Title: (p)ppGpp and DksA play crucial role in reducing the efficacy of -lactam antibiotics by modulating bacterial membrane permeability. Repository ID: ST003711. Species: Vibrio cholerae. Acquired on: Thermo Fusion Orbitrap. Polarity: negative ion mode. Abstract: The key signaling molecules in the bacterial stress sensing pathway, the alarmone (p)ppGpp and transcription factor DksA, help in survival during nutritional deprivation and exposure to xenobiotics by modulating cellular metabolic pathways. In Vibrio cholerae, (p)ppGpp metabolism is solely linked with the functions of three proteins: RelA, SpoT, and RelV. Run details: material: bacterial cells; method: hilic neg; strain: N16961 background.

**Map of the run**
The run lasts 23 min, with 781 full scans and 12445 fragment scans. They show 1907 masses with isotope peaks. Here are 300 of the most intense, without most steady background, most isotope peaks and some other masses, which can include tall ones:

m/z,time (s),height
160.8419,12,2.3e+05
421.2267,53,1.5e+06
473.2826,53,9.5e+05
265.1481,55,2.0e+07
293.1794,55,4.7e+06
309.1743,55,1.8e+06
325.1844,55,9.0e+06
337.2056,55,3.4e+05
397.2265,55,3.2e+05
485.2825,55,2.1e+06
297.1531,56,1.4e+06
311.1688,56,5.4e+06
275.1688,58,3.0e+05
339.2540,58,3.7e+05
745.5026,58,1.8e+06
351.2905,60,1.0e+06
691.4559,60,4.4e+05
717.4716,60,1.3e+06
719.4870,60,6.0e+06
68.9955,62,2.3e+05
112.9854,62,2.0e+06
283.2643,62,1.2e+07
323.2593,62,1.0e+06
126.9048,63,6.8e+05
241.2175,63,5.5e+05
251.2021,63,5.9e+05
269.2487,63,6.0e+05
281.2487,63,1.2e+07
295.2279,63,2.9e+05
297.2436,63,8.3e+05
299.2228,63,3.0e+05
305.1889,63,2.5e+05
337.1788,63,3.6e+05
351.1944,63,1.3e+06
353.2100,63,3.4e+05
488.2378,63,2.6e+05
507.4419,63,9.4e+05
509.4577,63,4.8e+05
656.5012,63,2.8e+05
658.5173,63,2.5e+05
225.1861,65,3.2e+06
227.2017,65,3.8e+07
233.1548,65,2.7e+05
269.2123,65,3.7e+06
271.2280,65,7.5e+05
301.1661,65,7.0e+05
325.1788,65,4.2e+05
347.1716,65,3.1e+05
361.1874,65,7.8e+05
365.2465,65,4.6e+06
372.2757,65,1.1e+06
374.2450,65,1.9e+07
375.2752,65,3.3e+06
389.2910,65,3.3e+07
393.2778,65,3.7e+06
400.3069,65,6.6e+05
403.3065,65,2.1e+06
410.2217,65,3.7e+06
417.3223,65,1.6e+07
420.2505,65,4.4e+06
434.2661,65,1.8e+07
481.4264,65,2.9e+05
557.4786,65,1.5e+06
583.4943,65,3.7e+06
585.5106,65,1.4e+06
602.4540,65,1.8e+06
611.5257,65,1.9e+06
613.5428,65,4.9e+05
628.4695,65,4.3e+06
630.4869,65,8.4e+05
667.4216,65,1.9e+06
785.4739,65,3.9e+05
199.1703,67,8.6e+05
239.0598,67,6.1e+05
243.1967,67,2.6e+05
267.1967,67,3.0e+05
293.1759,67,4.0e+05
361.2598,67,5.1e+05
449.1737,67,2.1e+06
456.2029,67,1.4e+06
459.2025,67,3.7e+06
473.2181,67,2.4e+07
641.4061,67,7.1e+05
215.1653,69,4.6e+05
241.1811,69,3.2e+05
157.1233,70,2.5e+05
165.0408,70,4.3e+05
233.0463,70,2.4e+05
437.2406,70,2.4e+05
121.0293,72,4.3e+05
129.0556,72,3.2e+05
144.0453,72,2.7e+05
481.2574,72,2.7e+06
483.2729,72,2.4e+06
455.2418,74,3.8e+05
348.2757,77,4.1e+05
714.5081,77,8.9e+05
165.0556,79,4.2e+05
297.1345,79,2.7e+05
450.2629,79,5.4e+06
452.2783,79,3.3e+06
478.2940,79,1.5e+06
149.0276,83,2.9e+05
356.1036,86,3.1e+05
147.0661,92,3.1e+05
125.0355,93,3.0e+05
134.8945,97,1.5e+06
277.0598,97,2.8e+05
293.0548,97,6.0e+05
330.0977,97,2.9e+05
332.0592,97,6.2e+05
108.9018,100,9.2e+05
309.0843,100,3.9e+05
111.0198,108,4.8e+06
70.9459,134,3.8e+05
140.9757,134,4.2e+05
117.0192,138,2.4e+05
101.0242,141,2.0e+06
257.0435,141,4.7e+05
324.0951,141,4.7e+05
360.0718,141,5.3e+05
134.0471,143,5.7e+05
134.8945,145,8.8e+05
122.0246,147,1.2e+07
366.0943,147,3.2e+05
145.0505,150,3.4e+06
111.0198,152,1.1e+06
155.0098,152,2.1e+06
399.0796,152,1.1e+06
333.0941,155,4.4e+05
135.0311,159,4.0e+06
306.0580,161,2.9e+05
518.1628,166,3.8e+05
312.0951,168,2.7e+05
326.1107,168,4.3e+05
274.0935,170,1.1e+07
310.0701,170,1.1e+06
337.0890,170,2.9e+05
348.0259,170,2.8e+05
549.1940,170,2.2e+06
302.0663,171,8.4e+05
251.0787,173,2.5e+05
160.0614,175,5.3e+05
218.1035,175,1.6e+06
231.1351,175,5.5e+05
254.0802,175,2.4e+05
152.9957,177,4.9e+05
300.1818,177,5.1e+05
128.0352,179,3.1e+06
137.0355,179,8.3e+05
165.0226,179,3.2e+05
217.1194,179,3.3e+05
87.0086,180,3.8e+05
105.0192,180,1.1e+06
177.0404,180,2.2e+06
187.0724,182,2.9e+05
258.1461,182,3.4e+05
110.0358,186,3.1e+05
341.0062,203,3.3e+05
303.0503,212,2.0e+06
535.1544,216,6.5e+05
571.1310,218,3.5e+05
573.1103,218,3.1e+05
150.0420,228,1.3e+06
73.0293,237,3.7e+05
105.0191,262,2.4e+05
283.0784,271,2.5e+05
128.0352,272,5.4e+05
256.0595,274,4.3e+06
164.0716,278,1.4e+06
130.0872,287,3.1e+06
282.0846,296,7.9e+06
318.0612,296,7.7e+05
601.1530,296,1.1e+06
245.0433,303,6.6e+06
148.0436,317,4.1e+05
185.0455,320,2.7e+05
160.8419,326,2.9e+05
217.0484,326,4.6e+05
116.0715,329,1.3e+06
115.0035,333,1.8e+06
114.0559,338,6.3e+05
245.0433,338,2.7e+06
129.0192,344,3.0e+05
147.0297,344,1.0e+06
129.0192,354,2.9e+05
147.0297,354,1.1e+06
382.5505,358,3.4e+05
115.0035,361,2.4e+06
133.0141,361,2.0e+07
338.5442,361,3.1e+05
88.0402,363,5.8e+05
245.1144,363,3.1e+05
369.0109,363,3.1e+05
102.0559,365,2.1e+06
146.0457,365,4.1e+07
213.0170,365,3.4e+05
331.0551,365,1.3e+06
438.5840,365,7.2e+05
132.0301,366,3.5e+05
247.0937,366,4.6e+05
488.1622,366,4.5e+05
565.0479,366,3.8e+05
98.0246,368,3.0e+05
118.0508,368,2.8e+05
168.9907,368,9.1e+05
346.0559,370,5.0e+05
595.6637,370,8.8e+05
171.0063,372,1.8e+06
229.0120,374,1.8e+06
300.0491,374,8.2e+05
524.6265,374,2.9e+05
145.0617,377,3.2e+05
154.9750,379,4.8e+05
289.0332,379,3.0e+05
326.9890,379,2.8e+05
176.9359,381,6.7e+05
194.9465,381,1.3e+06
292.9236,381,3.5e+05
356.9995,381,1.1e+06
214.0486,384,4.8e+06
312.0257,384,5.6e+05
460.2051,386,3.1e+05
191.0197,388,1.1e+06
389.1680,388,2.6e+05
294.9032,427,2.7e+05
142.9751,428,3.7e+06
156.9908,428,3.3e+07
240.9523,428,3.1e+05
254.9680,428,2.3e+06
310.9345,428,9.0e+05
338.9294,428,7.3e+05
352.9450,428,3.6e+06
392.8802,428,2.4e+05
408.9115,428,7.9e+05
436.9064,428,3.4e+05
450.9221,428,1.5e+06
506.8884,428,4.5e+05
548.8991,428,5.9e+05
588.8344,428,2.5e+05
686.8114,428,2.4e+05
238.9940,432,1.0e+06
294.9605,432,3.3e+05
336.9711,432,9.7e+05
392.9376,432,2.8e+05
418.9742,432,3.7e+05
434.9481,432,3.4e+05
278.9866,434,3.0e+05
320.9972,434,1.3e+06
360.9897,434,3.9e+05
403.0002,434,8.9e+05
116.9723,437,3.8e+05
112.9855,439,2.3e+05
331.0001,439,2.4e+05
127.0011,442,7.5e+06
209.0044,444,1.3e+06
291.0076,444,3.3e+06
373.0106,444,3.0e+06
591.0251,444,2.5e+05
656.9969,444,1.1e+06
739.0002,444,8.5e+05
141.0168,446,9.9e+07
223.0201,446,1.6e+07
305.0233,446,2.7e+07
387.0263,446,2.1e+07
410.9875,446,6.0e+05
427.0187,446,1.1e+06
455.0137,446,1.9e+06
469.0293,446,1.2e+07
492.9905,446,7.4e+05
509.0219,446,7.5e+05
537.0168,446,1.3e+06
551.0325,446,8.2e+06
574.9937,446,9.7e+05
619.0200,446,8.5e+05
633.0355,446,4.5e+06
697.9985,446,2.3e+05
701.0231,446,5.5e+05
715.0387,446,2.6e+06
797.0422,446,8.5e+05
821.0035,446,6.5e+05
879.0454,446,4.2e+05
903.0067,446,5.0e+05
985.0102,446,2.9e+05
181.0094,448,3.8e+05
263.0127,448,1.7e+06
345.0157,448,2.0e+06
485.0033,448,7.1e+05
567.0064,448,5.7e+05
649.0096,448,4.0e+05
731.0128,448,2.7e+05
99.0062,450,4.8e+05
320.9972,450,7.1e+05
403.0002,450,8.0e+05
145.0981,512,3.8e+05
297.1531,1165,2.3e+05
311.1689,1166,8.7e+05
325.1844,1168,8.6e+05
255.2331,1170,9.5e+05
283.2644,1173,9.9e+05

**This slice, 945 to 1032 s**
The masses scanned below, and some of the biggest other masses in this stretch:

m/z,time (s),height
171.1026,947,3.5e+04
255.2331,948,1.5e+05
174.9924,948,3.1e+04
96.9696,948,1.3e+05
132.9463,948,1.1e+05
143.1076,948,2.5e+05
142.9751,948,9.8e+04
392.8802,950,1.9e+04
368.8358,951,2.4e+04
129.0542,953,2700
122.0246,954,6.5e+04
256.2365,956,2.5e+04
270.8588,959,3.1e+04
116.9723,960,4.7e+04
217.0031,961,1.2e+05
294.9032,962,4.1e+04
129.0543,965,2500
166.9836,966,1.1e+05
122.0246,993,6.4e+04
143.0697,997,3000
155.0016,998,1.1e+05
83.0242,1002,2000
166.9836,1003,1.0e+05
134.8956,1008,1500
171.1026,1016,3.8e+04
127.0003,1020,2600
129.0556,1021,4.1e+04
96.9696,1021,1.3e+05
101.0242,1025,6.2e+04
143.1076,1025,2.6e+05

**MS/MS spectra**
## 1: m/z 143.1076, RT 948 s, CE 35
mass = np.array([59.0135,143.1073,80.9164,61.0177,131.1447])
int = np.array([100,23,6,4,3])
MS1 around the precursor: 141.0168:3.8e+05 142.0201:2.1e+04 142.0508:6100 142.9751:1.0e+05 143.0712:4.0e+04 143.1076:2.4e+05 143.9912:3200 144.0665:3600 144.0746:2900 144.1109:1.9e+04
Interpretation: Ion C8H15O2-, likely [M-H]- of C8H16O2; structure open.
Candidates for C8H16O2 [M-H]-, with the chance of each: octanoate, CCCCCCCC(=O)O, p=27% | Hexyl acetate, CCCCCCOC(C)=O, p=6% | none of these, p=67%
Peak assignments: 59.0135 C2H3O2- loss of C6H12 | 143.1073 C8H15O2- (precursor)

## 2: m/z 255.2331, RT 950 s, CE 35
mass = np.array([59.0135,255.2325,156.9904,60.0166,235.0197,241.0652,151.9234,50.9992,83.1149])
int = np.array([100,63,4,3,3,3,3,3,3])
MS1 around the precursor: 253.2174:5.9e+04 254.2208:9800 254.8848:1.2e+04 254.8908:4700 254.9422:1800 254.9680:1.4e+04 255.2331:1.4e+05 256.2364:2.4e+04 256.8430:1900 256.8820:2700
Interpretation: Ion C16H31O2-, likely [M-H]- of C16H32O2; structure open. This scan alone may not settle the call.
Candidates for C16H32O2 [M-H]-, with the chance of each: Tetradecyl acetate, CCCCCCCCCCCCCCOC(C)=O, p=14% | tetradecan-2-yl acetate, CCCCCCCCCCCCC(C)OC(C)=O, p=3% | tetradecan-5-yl acetate, CCCCCCCCCC(CCCC)OC(C)=O, p=3% | none of these, p=80%
Peak assignments: 59.0135 C2H3O2- | 255.2325 C16H31O2- (precursor)

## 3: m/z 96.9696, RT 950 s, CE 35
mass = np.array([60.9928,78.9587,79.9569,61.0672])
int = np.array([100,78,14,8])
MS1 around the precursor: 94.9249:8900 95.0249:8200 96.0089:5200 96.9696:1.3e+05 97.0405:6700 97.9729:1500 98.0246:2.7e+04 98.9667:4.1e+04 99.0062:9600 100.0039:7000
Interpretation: Ion CH2ClO3-, likely [M-H]- of CH3ClO3; structure open. This scan alone may not settle the call.
Candidates, with the chance of each: chloromethanetriol, OC(O)(O)Cl as [M-H]-, p=21% | Carbonic acid, O=C(O)O as [M+Cl]-, p=6% | none of these, p=73%
Peak assignments: 60.9928 CHO3- loss of HCl | 78.9587 CClO2- loss of H2O

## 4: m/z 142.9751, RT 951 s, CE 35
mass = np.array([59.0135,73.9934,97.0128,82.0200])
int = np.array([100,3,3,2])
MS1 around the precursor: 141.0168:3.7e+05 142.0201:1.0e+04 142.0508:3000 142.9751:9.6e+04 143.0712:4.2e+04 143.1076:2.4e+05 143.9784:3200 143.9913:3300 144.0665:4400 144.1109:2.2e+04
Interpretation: Ion formula probably C2H4ClO5-. This ion alone may not settle the call. The spectrum may be mixed.

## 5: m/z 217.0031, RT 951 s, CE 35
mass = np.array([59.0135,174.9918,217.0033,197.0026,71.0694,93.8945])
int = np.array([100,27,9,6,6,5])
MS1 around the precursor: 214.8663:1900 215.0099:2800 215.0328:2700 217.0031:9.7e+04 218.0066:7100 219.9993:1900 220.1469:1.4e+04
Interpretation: Neutral losses: C2H2O to 174.9918.

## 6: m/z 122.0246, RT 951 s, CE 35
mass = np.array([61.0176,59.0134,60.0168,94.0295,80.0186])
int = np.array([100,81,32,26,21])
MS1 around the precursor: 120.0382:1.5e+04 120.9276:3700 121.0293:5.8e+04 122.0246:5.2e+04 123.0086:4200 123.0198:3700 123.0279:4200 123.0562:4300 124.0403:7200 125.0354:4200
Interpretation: Ion C6H4NO2-, likely [M-H]- of C6H5NO2; structure open.

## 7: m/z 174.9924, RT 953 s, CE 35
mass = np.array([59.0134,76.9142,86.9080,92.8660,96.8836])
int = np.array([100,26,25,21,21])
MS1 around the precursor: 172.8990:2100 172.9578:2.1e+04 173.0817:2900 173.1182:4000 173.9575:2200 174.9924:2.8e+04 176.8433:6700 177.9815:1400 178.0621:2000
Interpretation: Reads as inorganic or metal-containing ion.

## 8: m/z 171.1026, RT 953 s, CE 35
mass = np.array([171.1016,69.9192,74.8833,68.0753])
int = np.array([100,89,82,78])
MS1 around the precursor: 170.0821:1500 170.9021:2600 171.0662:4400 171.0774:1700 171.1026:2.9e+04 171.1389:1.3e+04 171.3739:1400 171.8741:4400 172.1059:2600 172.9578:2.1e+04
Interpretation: Ion formula probably C9H15O3-. Some main peaks are unassigned, so the spectrum may be mixed.

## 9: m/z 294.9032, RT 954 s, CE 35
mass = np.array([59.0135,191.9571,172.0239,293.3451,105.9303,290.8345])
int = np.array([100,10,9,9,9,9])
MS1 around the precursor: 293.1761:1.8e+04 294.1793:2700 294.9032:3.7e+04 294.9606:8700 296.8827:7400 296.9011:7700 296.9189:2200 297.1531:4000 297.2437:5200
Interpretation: Probably not a sample metabolite as such: salt cluster ion, C4H6O8ClK2-. This scan alone may not settle the call.

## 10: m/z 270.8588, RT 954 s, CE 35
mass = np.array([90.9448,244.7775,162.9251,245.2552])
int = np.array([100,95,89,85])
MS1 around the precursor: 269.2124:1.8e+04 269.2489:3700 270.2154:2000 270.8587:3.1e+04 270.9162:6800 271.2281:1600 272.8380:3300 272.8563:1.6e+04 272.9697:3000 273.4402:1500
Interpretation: Reads as inorganic or metal-containing ion.

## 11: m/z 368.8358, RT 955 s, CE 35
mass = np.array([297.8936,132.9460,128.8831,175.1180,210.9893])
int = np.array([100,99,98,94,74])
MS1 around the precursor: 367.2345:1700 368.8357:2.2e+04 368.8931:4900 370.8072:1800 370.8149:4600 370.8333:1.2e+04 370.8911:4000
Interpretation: Reads as inorganic or metal-containing ion.

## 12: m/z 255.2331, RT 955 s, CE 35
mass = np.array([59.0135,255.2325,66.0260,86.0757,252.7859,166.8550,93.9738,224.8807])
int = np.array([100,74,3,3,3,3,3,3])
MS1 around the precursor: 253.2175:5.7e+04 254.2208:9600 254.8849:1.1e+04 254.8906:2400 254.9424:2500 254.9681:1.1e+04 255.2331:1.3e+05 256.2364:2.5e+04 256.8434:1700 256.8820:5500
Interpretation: Ion C16H31O2-, likely [M-H]- of C16H32O2; structure open.
Candidates for C16H32O2 [M-H]-, with the chance of each: Tetradecyl acetate, CCCCCCCCCCCCCCOC(C)=O, p=25% | tetradecan-2-yl acetate, CCCCCCCCCCCCC(C)OC(C)=O, p=5% | tetradecan-5-yl acetate, CCCCCCCCCC(CCCC)OC(C)=O, p=4% | tetradecan-6-yl acetate, CCCCCCCCC(CCCCC)OC(C)=O, p=3% | tetradecan-7-yl acetate, CCCCCCCC(CCCCCC)OC(C)=O, p=3% | none of these, p=60%
Peak assignments: 59.0135 C2H3O2- | 255.2325 C16H31O2- (precursor)

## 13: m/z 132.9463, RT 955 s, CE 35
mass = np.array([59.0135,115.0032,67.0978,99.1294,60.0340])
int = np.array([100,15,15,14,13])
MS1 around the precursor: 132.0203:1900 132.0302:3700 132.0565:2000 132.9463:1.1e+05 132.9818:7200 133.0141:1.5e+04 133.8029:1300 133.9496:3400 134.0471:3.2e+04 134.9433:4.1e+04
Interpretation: Unassigned.

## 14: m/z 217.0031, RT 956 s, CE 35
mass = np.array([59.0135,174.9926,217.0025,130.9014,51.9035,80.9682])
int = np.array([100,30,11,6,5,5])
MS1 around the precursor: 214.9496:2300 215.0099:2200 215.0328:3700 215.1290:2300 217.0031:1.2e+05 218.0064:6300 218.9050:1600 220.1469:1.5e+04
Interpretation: Neutral losses: C2H2O to 174.9926. Candidate ion formulas, none certain: C4H11O6P2-, score 0.15.

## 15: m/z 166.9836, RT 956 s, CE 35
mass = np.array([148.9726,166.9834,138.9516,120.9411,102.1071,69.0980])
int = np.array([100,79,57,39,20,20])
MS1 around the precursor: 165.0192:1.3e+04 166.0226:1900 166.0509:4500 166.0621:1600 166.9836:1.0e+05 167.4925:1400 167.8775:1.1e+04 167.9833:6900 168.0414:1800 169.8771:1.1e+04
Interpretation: Reads as inorganic or metal-containing ion.

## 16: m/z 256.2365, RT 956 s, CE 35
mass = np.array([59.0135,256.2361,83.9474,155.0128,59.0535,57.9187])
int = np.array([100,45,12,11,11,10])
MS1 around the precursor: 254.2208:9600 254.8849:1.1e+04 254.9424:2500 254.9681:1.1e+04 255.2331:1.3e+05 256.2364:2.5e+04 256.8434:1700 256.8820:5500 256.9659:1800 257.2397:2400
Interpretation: Ion C16H31O2-, likely [M-H]- of C16H32O2; structure open. What was isolated is the M+1 isotope of that ion.

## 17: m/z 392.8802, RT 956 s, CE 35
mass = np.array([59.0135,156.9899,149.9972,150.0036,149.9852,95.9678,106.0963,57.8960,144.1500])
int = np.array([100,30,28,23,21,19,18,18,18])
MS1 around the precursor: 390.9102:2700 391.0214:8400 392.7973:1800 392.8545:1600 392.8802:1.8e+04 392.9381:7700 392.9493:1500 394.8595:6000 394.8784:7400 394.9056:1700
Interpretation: Unassigned.

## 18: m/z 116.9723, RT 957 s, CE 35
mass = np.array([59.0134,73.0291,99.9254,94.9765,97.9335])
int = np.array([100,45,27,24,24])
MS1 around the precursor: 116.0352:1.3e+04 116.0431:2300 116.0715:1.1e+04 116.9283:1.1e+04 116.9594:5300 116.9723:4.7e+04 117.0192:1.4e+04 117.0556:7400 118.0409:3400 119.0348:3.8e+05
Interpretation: No annotation.

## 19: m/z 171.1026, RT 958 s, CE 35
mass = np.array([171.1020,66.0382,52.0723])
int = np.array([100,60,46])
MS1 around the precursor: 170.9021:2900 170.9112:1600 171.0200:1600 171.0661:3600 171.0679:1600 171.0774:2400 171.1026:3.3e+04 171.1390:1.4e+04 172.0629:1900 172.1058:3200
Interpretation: Ion formula probably C9H15O3-. This scan alone may not settle the call.

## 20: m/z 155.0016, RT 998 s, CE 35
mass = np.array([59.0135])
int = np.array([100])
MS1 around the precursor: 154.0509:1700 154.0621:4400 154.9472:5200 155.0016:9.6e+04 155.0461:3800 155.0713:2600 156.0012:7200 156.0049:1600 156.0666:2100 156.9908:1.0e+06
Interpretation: Ion formula probably C3H7O5S-. The call may need more than this one scan.
Candidates for C3H8O5S [M-H]-, with the chance of each: LLQ, O=S(=O)(O)CC(O)CO, p=45% | 2,2-dihydroxypropane-1-sulfonic acid, CC(O)(O)CS(=O)(=O)O, p=3% | none of these, p=52%
Peak assignments: 59.0135 C2H3O2- loss of CH4O3S

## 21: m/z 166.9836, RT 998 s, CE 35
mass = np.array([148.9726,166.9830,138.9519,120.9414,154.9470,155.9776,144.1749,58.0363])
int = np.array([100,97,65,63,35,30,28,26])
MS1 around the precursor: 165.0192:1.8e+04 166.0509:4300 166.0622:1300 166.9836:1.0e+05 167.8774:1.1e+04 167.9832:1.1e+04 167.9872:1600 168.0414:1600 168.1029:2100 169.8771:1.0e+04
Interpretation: Reads as inorganic or metal-containing ion.

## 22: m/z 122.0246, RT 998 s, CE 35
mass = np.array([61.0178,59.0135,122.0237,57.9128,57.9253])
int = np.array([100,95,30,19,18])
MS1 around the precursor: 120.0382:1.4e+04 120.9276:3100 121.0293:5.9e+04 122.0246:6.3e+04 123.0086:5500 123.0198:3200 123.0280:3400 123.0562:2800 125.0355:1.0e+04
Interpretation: Composition C6H4NO2-; not identified further. This scan alone may not settle the call.

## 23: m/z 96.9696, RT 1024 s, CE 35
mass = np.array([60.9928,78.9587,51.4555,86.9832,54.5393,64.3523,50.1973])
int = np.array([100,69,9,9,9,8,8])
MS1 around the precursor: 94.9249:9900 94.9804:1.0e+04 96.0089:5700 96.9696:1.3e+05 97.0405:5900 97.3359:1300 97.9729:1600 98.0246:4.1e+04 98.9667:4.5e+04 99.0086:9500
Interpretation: Ion CH2ClO3-, likely [M-H]- of CH3ClO3; structure open. This scan alone may not settle the call.
Candidates, with the chance of each: chloromethanetriol, OC(O)(O)Cl as [M-H]-, p=28% | Carbonic acid, O=C(O)O as [M+Cl]-, p=8% | none of these, p=64%
Peak assignments: 60.9928 CHO3- loss of HCl | 78.9587 CClO2- loss of H2O

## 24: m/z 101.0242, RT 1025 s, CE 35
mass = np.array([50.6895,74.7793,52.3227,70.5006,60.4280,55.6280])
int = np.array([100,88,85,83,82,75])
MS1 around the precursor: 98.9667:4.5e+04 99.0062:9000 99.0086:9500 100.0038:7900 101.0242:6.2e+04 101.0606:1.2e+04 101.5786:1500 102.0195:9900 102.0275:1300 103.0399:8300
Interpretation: Composition C4H5O3-; not identified further. This scan alone may not settle the call. Some main peaks are unassigned, so the spectrum may be mixed.

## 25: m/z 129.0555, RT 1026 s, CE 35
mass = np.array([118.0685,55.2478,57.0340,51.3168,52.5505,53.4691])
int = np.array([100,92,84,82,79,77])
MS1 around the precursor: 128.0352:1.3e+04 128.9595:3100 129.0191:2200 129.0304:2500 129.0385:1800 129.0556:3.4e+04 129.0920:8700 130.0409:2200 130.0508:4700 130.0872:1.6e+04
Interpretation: Composition C6H9O3-; not identified further. This scan alone may not settle the call. Some main peaks are unassigned, so the spectrum may be mixed.

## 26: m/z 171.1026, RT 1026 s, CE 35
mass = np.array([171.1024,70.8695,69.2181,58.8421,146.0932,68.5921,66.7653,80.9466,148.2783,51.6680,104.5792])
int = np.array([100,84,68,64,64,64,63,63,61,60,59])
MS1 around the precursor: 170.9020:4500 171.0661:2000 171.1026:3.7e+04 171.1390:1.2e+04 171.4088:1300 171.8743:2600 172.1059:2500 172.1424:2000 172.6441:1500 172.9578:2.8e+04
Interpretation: Composition C9H15O3-; not identified further. This scan alone may not settle the call. Some main peaks are unassigned, so the spectrum may be mixed.

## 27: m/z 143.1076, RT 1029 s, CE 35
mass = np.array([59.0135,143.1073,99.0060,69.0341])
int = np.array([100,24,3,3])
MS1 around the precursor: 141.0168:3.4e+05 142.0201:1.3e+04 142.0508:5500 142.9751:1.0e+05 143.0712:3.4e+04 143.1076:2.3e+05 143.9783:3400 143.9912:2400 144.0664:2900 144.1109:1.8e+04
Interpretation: Ion C8H15O2-, likely [M-H]- of C8H16O2; structure open.
Candidates for C8H16O2 [M-H]-, with the chance of each: Hexyl acetate, CCCCCCOC(C)=O, p=25% | none of these, p=75%
Peak assignments: 59.0135 C2H3O2- loss of C6H12 | 143.1073 C8H15O2- (precursor)

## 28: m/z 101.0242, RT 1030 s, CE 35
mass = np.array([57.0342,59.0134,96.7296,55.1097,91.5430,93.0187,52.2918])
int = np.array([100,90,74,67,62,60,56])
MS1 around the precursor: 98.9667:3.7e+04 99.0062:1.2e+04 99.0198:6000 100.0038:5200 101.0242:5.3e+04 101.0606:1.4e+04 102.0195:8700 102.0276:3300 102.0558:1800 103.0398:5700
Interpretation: Ion C4H5O3-, likely [M-H]- of C4H6O3; structure open. Some main peaks are unassigned, so the spectrum may be mixed.

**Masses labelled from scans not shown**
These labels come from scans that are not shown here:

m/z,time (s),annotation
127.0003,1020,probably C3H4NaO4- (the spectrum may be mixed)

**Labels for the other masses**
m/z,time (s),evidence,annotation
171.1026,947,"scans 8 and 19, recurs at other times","tentatively C9H15O3- (the spectrum may be mixed) (perhaps background, or a peak's tail)"
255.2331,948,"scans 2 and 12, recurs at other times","probably C16H32O2 [M-H]- (perhaps background, or a peak's tail)"
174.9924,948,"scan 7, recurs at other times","probably an inorganic or metal-containing ion (perhaps background, or a peak's tail)"
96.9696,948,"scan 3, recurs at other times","probably CH3ClO3 [M-H]- (perhaps background, or a peak's tail)"
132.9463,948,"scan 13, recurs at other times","unknown (perhaps background, or a peak's tail)"
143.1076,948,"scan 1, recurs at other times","probably C8H16O2 [M-H]- (perhaps background, or a peak's tail)"
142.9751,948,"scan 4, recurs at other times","tentatively C2H4ClO5- (the spectrum may be mixed) (perhaps background, or a peak's tail)"
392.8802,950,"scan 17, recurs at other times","unknown (perhaps background, or a peak's tail)"
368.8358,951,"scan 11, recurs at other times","probably an inorganic or metal-containing ion (perhaps background, or a peak's tail)"
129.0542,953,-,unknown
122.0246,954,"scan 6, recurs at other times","probably C6H5NO2 [M-H]- (perhaps background, or a peak's tail)"
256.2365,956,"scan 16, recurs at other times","perhaps an isotope peak of C16H31O2- (perhaps background, or a peak's tail)"
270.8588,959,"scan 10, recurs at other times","probably an inorganic or metal-containing ion (perhaps background, or a peak's tail)"
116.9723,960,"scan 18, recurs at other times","unknown (perhaps background, or a peak's tail)"
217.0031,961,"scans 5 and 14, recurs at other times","unknown (perhaps background, or a peak's tail)"
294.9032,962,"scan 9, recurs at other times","probably a salt cluster ion (perhaps background, or a peak's tail)"
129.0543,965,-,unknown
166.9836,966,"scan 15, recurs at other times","probably an inorganic or metal-containing ion (perhaps background, or a peak's tail)"
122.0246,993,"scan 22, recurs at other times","probably C6H4NO2- (perhaps background, or a peak's tail)"
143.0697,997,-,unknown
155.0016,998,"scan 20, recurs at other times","tentatively C3H7O5S- (perhaps background, or a peak's tail)"
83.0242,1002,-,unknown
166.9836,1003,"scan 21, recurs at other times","probably an inorganic or metal-containing ion (perhaps background, or a peak's tail)"
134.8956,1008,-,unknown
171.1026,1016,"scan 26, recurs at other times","probably C9H15O3- (the spectrum may be mixed) (perhaps background, or a peak's tail)"
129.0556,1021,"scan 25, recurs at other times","probably C6H9O3- (the spectrum may be mixed) (perhaps background, or a peak's tail)"
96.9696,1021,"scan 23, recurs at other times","probably CH3ClO3 [M-H]- (perhaps background, or a peak's tail)"
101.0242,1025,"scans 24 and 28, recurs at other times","probably C4H6O3 [M-H]- (the spectrum may be mixed) (perhaps background, or a peak's tail)"
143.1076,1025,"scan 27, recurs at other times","probably C8H16O2 [M-H]- (perhaps background, or a peak's tail)"